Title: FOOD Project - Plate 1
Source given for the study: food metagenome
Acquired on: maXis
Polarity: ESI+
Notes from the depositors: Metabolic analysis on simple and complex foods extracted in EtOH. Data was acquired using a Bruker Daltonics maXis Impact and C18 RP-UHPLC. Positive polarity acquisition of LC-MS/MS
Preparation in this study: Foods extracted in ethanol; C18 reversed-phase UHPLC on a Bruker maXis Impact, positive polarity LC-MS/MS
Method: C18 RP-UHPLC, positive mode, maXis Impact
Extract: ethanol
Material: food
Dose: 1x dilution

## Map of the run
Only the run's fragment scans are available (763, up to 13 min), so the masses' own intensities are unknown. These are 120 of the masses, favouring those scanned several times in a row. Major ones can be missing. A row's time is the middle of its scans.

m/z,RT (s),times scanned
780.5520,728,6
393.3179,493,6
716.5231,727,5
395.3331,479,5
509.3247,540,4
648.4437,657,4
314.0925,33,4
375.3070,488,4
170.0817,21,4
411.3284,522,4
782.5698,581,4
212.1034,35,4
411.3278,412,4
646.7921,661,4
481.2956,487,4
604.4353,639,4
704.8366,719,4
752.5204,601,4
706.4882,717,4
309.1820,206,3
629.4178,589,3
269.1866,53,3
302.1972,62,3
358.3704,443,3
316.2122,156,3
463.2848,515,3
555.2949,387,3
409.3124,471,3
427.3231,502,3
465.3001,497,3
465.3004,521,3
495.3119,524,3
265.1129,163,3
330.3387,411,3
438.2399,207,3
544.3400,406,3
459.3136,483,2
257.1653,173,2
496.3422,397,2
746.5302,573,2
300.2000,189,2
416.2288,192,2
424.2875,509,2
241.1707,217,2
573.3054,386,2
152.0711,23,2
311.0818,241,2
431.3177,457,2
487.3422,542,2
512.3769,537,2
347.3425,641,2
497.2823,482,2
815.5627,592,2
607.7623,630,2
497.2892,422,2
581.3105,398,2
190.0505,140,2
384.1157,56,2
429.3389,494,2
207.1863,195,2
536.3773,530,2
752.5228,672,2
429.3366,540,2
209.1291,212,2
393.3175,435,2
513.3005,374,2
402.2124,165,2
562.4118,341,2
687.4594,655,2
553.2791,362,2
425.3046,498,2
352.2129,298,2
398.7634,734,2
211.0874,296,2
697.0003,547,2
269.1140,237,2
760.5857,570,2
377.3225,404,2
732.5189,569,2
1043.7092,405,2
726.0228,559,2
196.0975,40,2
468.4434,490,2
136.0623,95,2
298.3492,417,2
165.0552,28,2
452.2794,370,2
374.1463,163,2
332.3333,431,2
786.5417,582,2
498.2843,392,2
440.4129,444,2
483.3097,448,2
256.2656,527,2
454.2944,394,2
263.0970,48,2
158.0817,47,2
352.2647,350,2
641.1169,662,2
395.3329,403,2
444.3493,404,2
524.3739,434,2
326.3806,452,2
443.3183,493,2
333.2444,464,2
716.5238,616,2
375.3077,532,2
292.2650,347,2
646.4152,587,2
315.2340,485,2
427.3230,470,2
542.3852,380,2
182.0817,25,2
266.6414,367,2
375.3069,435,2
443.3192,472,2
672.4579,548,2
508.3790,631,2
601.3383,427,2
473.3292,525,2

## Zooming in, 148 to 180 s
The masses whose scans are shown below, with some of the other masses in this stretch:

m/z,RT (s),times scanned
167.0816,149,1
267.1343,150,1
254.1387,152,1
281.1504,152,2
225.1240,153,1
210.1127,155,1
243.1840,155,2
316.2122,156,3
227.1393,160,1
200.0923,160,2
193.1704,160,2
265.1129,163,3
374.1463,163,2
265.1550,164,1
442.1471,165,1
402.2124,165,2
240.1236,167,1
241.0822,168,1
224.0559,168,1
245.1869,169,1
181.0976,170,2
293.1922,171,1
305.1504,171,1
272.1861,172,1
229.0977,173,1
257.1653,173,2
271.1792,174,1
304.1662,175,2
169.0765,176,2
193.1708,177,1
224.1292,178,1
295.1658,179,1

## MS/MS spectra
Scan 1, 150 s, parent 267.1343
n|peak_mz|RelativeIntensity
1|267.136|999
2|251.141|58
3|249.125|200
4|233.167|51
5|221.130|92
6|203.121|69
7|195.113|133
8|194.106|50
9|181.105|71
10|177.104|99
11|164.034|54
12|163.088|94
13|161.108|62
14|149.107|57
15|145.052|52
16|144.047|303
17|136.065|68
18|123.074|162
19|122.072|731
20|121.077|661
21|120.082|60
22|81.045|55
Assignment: Composition C13H19N2O4+; not identified further. This scan alone may not settle the call.

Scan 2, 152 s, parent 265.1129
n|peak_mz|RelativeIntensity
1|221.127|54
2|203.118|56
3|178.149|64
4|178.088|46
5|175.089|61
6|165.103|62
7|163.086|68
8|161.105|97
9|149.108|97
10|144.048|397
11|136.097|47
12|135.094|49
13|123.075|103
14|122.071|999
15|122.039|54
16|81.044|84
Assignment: Composition C12H17N4OS+; not identified further. Class: Diazines.
Assigned peaks:
  203.118 C12H15N2O+ (loss of H2N2S)
  165.103 C9H13N2O+
  163.086 C9H11N2O+
  149.108 C9H13N2+
  144.048 C6H10NOS+
  122.071 C6H8N3+
  81.044 C4H5N2+

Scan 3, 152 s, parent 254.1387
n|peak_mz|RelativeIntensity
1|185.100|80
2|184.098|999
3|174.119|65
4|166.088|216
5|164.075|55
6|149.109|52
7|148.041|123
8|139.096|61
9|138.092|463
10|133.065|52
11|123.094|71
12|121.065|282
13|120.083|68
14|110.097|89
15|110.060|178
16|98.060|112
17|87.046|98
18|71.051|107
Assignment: Best ion formula, uncertain: C13H20NO4+.
Assigned peaks:
  184.098 C9H14NO3+ (loss of C4H6O)
  166.088 C9H12NO2+ (loss of C4H8O2)
  138.092 C8H12NO+
  133.065 C9H9O+
  121.065 C8H9O+
  110.097 C7H12N+
  110.060 C6H8NO+
  98.060 C5H8NO+

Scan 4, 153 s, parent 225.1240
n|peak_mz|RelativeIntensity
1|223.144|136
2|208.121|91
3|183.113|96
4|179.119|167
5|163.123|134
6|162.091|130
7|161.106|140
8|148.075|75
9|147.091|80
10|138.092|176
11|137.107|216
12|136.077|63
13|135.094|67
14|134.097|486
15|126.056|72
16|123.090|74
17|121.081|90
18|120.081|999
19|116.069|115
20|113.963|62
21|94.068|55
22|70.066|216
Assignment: Ion C11H17N2O3+, likely [M+H]+ of C11H16N2O3; structure open.
Assigned peaks:
  183.113 C9H15N2O2+ (loss of C2H2O)
  179.119 C10H15N2O+ (loss of CH2O2)
  163.123 C10H15N2+ (loss of CH2O3)
  162.091 C10H12NO+ (loss of CH5NO2)
  148.075 C9H10NO+ (loss of C2H7NO2)
  147.091 C9H11N2+ (loss of C2H6O3)
  138.092 C8H12NO+ (loss of C3H5NO2)
  137.107 C8H13N2+ (loss of C3H4O3)
  136.077 C8H10NO+ (loss of C3H7NO2)
  134.097 C9H12N+ (loss of C2H5NO3)
  126.056 C6H8NO2+ (loss of C5H9NO)
  120.081 C8H10N+
  70.066 C4H8N+

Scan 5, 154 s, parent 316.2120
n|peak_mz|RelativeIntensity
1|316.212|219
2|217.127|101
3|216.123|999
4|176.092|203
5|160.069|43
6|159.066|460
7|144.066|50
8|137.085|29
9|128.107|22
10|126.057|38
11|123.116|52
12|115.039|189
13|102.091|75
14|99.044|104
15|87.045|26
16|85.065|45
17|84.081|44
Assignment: [M+H]+ of C16H29NO5; best candidate, uncertain: COC(=O)CCC(=O)OCCN1C(C)(C)CC(O)CC1(C)C.
Chance of each structure for C16H29NO5 [M+H]+:
  COC(=O)CCC(=O)OCCN1C(C)(C)CC(O)CC1(C)C: 64%
  C=C(CC(=O)OC)OOCCN1C(C)(C)CC(O)CC1(C)C: 6%
  COC(=O)CCC(=O)OCCN1C(C)(C)CCC(O)C1(C)C: 3%
  not listed: 27%
Assigned peaks:
  316.212 precursor
  216.123 C10H18NO4+
  176.092 C7H14NO4+
  159.066 C7H11O4+
  144.066 C6H10NO3+
  115.039 C5H7O3+
  102.091 C5H12NO+
  99.044 C5H7O2+
  85.065 C5H9O+
  84.081 C5H10N+

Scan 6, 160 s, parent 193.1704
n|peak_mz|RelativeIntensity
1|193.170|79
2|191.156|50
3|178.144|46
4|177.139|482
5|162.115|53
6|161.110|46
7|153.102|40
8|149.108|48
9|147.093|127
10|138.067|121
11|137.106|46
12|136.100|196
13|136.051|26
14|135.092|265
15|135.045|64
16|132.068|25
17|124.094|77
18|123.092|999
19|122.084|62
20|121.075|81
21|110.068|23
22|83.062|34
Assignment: Best ion formula, uncertain: C12H21N2+. This spectrum alone may not be enough to confirm it.
Chance of each structure for C12H20N2 [M+H]+:
  Pyrazine, trimethyl(3-methylbutyl)-, Cc1nc(C)c(CCC(C)C)nc1C: 35%
  2,3,5-Trimethyl-6-(2-methylbutyl)pyrazine, CCC(C)Cc1nc(C)c(C)nc1C: 11%
  not listed: 54%
Assigned peaks:
  193.170 precursor
  177.139 C11H17N2+ (loss of CH4)
  149.108 C9H13N2+ (loss of C3H8)
  136.100 C8H12N2+•
  135.092 C8H11N2+ (loss of C4H10)
  123.092 C7H11N2+ (loss of C5H10)

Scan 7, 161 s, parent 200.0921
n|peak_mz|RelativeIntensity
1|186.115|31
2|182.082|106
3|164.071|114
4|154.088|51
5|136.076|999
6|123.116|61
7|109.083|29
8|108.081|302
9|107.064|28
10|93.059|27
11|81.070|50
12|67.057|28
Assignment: Ion C9H14NO4+, likely [M+H]+ of C9H13NO4; structure open. Class: Pyridines and derivatives.
Chance of each structure for C9H13NO4 [M+H]+:
  Cc1ncc(CO)c(C(O)CO)c1O (in silico): 17%
  4,5,6-tris(hydroxymethyl)-2-methylpyridin-3-ol, Cc1nc(CO)c(CO)c(CO)c1O: 4%
  [4,5,6-tris(hydroxymethyl)-3-pyridinyl]methanol, OCc1cnc(CO)c(CO)c1CO: 3%
  not listed: 76%
Assigned peaks:
  182.082 C9H12NO3+ (loss of H2O)
  164.071 C9H10NO2+ (loss of 2 H2O)
  136.076 C8H10NO+ (loss of CH2O2 + H2O)
  108.081 C7H10N+ (loss of C2H4O4)
  81.070 C6H9+

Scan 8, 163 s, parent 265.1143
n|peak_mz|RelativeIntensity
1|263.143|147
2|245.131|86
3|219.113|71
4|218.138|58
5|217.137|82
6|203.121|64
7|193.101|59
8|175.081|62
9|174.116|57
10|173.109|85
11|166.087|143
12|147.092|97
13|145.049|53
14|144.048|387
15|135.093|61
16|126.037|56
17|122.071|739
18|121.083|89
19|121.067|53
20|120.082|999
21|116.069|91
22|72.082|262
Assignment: Best ion formula, uncertain: C12H17N4OS+. This scan alone may not settle the call.
Assigned peaks:
  147.092 C9H11N2+
  144.048 C6H10NOS+
  126.037 C6H8NS+
  122.071 C6H8N3+
  120.082 C8H10N+

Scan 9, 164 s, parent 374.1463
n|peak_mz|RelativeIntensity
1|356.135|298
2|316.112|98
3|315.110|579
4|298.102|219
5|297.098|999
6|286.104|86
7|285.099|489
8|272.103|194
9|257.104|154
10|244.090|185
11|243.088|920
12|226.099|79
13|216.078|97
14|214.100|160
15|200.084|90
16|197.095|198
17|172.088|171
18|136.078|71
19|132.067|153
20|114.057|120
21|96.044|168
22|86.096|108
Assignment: Losses from the precursor: H2O to 356.135. Low-mass fragments fit 132.067 C5H10NO3+, 86.096 C5H12N+. Formula candidates: C13H26N3NaO6P+, score 0.32.

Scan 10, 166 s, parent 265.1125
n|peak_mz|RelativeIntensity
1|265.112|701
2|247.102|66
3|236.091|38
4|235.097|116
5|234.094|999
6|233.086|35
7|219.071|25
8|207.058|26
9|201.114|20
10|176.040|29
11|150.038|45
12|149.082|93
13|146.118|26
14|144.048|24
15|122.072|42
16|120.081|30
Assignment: Best ion formula, uncertain: C12H17N4OS+.
Assigned peaks:
  265.112 precursor
  247.102 C12H15N4S+ (loss of H2O)
  234.094 C11H14N4S+•
  150.038 C8H8NS+
  149.082 C7H9N4+
  122.072 C6H8N3+

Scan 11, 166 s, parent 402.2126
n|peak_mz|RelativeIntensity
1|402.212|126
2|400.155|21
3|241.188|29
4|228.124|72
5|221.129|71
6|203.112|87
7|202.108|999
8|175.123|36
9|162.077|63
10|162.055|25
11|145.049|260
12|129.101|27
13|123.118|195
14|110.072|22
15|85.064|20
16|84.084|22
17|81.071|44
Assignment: Ion C19H32NO8+, likely [M+H]+ of C19H31NO8; structure open. Class: Carboxylic acids and derivatives.
Chance of each structure for C19H31NO8 [M+H]+:
  CC1(C)CC(OC(=O)CCC(=O)O)CC(C)(C)N1CCOC(=O)CCC(=O)O (in silico): 22%
  not listed: 78%
Assigned peaks:
  402.212 precursor
  228.124 C11H18NO4+
  202.108 C9H16NO4+
  162.077 C6H12NO4+
  145.049 C6H9O4+
  123.118 C9H15+
  81.071 C6H9+

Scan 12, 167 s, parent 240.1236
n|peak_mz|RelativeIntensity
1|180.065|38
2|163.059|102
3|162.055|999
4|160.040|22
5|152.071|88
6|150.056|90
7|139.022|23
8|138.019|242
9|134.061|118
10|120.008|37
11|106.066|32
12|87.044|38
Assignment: Best ion formula, uncertain: C12H18NO4+.
Assigned peaks:
  162.055 C9H8NO2+
  152.071 C8H10NO2+ (loss of C4H8O2)
  150.056 C8H8NO2+ (loss of C4H10O2)
  138.019 C6H4NO3+
  134.061 C8H8NO+

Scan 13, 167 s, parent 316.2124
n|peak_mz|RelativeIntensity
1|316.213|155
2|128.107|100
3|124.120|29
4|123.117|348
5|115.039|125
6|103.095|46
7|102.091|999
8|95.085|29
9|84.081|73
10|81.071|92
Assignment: Ion C16H30NO5+, likely [M+H]+ of C16H29NO5; structure open. Class: Fatty Acyls.
Chance of each structure for C16H29NO5 [M+H]+:
  COC(=O)CCC(=O)OCCN1C(C)(C)CC(O)CC1(C)C: 11%
  CC1(C)CC(OC(=O)CCCC(=O)O)CC(C)(C)N1CCO (in silico): 3%
  COC(=O)CCC(=O)OC1CC(C)(C)N(CCO)C(C)(C)C1 (in silico): 3%
  not listed: 83%
Assigned peaks:
  316.213 precursor
  128.107 C7H14NO+
  123.117 C9H15+
  115.039 C5H7O3+
  102.091 C5H12NO+
  84.081 C5H10N+
  81.071 C6H9+

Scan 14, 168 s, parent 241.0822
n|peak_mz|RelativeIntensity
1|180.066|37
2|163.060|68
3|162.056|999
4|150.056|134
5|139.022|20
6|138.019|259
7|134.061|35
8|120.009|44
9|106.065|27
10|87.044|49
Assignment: Composition C10H13N2O5+; not identified further.
Assigned peaks:
  162.056 C9H8NO2+ (loss of CH5NO3)
  150.056 C8H8NO2+ (loss of C2H5NO3)
  138.019 C6H4NO3+
  87.044 C4H7O2+

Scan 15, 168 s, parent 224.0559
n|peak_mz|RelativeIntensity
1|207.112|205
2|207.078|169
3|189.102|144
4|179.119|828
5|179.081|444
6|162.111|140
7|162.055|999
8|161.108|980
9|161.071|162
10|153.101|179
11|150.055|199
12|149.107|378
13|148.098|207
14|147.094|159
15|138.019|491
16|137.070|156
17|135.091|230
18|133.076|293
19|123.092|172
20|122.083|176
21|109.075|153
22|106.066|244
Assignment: Best ion formula, uncertain: C10H10NO5+. Some main peaks are unassigned, so the spectrum may be mixed.

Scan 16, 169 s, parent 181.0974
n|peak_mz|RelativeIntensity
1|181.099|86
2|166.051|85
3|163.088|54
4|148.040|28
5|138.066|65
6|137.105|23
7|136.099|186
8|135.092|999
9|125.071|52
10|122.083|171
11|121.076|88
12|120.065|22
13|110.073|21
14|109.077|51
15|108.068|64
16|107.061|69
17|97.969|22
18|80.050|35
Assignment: Composition C9H13N2O2+; not identified further.
Assigned peaks:
  181.099 precursor
  163.088 C9H11N2O+ (loss of H2O)
  135.092 C8H11N2+ (loss of CH2O2)
  125.071 C6H9N2O+ (loss of C3H4O)
  122.083 C7H10N2+•
  121.076 C7H9N2+ (loss of C2H4O2)
  107.061 C6H7N2+ (loss of C3H6O2)

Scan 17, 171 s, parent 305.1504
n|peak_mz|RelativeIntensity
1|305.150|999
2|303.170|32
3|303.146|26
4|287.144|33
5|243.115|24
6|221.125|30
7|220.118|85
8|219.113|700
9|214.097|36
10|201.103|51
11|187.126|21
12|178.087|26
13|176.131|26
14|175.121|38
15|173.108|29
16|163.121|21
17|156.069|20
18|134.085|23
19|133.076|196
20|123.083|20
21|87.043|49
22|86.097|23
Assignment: Ion C16H21N2O4+, likely [M+H]+ of C16H20N2O4; structure open.
Assigned peaks:
  305.150 precursor
  219.113 C12H15N2O2+ (loss of C4H6O2)
  201.103 C12H13N2O+
  173.108 C11H13N2+
  133.076 C8H9N2+

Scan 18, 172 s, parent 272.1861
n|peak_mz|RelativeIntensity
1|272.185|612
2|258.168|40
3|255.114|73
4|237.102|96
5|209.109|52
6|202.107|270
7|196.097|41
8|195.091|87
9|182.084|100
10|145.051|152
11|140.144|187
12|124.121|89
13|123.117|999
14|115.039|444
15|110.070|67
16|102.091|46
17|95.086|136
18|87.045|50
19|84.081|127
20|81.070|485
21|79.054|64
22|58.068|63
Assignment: Ion C14H26NO4+, likely [M+H]+ of C14H25NO4; structure open.
Chance of each structure for C14H25NO4 [M+H]+:
  COC(=O)CCC(=O)OC1CC(C)(C)NC(C)(C)C1: 38%
  CC1(C)CC(OC(=O)CCCC(=O)O)CC(C)(C)N1: 37%
  not listed: 25%
Assigned peaks:
  272.185 precursor
  202.107 C9H16NO4+ (loss of C5H10)
  140.144 C9H18N+
  123.117 C9H15+
  115.039 C5H7O3+
  95.086 C7H11+
  87.045 C4H7O2+
  84.081 C5H10N+
  81.070 C6H9+
  79.054 C6H7+

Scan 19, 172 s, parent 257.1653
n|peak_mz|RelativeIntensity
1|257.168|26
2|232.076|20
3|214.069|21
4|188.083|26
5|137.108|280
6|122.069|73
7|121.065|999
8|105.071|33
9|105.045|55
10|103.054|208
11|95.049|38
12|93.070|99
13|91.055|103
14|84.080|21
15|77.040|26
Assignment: Composition C16H21N2O+; not identified further.
Assigned peaks:
  257.168 precursor
  137.108 C8H13N2+
  121.065 C8H9O+
  105.045 C6H5N2+
  103.054 C8H7+
  93.070 C7H9+
  91.055 C7H7+

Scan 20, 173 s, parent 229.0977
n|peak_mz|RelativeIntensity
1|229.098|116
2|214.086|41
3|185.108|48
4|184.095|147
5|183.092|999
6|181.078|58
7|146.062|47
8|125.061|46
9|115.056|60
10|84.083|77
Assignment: Best ion formula, uncertain: C13H13N2O2+. This spectrum alone may not be enough to confirm it.
Chance of each structure for C13H12N2O2 [M+H]+:
  CC1=NC(C(=O)O)Cc2c1[nH]c1ccccc21: 43%
  not listed: 57%
Assigned peaks:
  229.098 precursor
  185.108 C12H13N2+ (loss of CO2)
  183.092 C12H11N2+ (loss of CH2O2)
  125.061 C7H9O2+

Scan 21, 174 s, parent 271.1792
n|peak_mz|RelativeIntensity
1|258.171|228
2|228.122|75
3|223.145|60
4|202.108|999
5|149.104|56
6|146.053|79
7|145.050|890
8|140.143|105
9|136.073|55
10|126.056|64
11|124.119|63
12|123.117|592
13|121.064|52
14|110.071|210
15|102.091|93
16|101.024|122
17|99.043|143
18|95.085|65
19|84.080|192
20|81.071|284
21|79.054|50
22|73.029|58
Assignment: Low-mass fragments fit 140.143 C9H18N+, 126.056 C6H8NO2+, 123.117 C9H15+, 84.080 C5H10N+, 81.071 C6H9+, 79.054 C6H7+. Commonly read as 84.080 (lysine or pipecolate immonium), though other structures fit.

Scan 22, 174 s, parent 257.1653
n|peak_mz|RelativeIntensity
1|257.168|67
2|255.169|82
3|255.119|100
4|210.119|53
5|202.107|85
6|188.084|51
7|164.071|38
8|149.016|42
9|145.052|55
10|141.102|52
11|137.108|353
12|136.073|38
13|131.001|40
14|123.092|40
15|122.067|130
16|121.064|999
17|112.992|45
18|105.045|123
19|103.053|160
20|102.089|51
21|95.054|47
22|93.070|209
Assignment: Low-mass fragments fit 137.108 C8H13N2+, 105.045 C6H5N2+, 93.070 C7H9+.

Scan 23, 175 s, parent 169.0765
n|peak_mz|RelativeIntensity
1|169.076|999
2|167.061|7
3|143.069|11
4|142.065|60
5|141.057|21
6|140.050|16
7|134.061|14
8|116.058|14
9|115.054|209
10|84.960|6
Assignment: [M+H]+ of C11H8N2; best candidate, uncertain: Norharman, c1ccc2c(c1)[nH]c1cnccc12. Class: Indoles and derivatives.
Chance of each structure for C11H8N2 [M+H]+:
  Norharman, c1ccc2c(c1)[nH]c1cnccc12: 58%
  5-Carboline, c1ccc2c(c1)[nH]c1ccncc12: 5%
  not listed: 37%
Assigned peaks:
  169.076 precursor
  142.065 C10H8N+ (loss of HCN)
  141.057 C10H7N+•
  140.050 C10H6N+ (loss of CH3N)
  115.054 C9H7+ (loss of C2H2N2)

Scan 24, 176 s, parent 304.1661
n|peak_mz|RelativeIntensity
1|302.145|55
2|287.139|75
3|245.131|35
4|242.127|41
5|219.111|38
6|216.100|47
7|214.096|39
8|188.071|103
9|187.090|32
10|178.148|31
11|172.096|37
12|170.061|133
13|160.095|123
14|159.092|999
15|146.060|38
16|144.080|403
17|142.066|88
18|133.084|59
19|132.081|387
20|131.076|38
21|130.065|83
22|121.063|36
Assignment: Likely tryptophylvaline, CC(C)C(NC(=O)C(N)Cc1c[nH]c2ccccc12)C(=O)O or a close isomer (C16H21N3O3, [M+H]+). Class: Carboxylic acids and derivatives.
Assigned peaks:
  287.139 C16H19N2O3+ (loss of NH3)
  188.071 C11H10NO2+
  170.061 C11H8NO+
  159.092 C10H11N2+
  144.080 C10H10N+
  142.066 C10H8N+
  132.081 C9H10N+
  130.065 C9H8N+

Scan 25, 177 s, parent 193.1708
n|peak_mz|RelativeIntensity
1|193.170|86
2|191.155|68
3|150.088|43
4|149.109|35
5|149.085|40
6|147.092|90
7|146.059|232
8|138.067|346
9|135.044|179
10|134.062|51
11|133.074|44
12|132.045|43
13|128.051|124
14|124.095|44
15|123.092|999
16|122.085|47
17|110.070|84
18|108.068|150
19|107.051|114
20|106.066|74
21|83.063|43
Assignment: Best ion formula, uncertain: C12H21N2+.
Assigned peaks:
  193.170 precursor
  123.092 C7H11N2+ (loss of C5H10)
  108.068 C6H8N2+•

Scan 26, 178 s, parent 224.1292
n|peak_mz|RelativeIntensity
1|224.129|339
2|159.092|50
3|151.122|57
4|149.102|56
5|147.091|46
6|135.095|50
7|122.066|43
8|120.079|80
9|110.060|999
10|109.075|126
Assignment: Composition C12H18NO3+; not identified further.
Assigned peaks:
  224.129 precursor
  110.060 C6H8NO+

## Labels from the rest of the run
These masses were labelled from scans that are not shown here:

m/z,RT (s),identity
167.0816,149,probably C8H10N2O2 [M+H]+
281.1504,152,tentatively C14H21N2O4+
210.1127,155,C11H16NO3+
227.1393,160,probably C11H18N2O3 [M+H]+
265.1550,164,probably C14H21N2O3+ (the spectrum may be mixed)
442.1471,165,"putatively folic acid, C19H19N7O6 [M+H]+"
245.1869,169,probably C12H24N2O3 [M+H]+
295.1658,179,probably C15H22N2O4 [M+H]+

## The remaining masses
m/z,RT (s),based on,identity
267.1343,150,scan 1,probably C13H19N2O4+
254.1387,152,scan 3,tentatively C13H20NO4+
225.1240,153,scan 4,probably C11H16N2O3 [M+H]+
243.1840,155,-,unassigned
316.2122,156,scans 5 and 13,"tentatively COC(=O)CCC(=O)OCCN1C(C)(C)CC(O)CC1(C)C, C16H29NO5 [M+H]+, usually a lab contaminant"
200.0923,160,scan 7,probably C9H13NO4 [M+H]+
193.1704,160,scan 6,tentatively C12H21N2+
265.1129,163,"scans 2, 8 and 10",C12H17N4OS+
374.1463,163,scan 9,unassigned
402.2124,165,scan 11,probably C19H31NO8 [M+H]+
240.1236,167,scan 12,tentatively C12H18NO4+
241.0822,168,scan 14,C10H13N2O5+
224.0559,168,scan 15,tentatively C10H10NO5+ (the spectrum may be mixed)
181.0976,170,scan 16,C9H13N2O2+
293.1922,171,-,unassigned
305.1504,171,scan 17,probably C16H20N2O4 [M+H]+
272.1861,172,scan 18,probably C14H25NO4 [M+H]+
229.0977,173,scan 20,tentatively C13H13N2O2+
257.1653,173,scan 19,C16H21N2O+
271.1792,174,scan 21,unassigned
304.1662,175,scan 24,"likely tryptophylvaline or an isomer, C16H21N3O3 [M+H]+"
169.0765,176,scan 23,"tentatively Norharman, C11H8N2 [M+H]+"
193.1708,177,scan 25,tentatively C12H21N2+
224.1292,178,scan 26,C12H18NO3+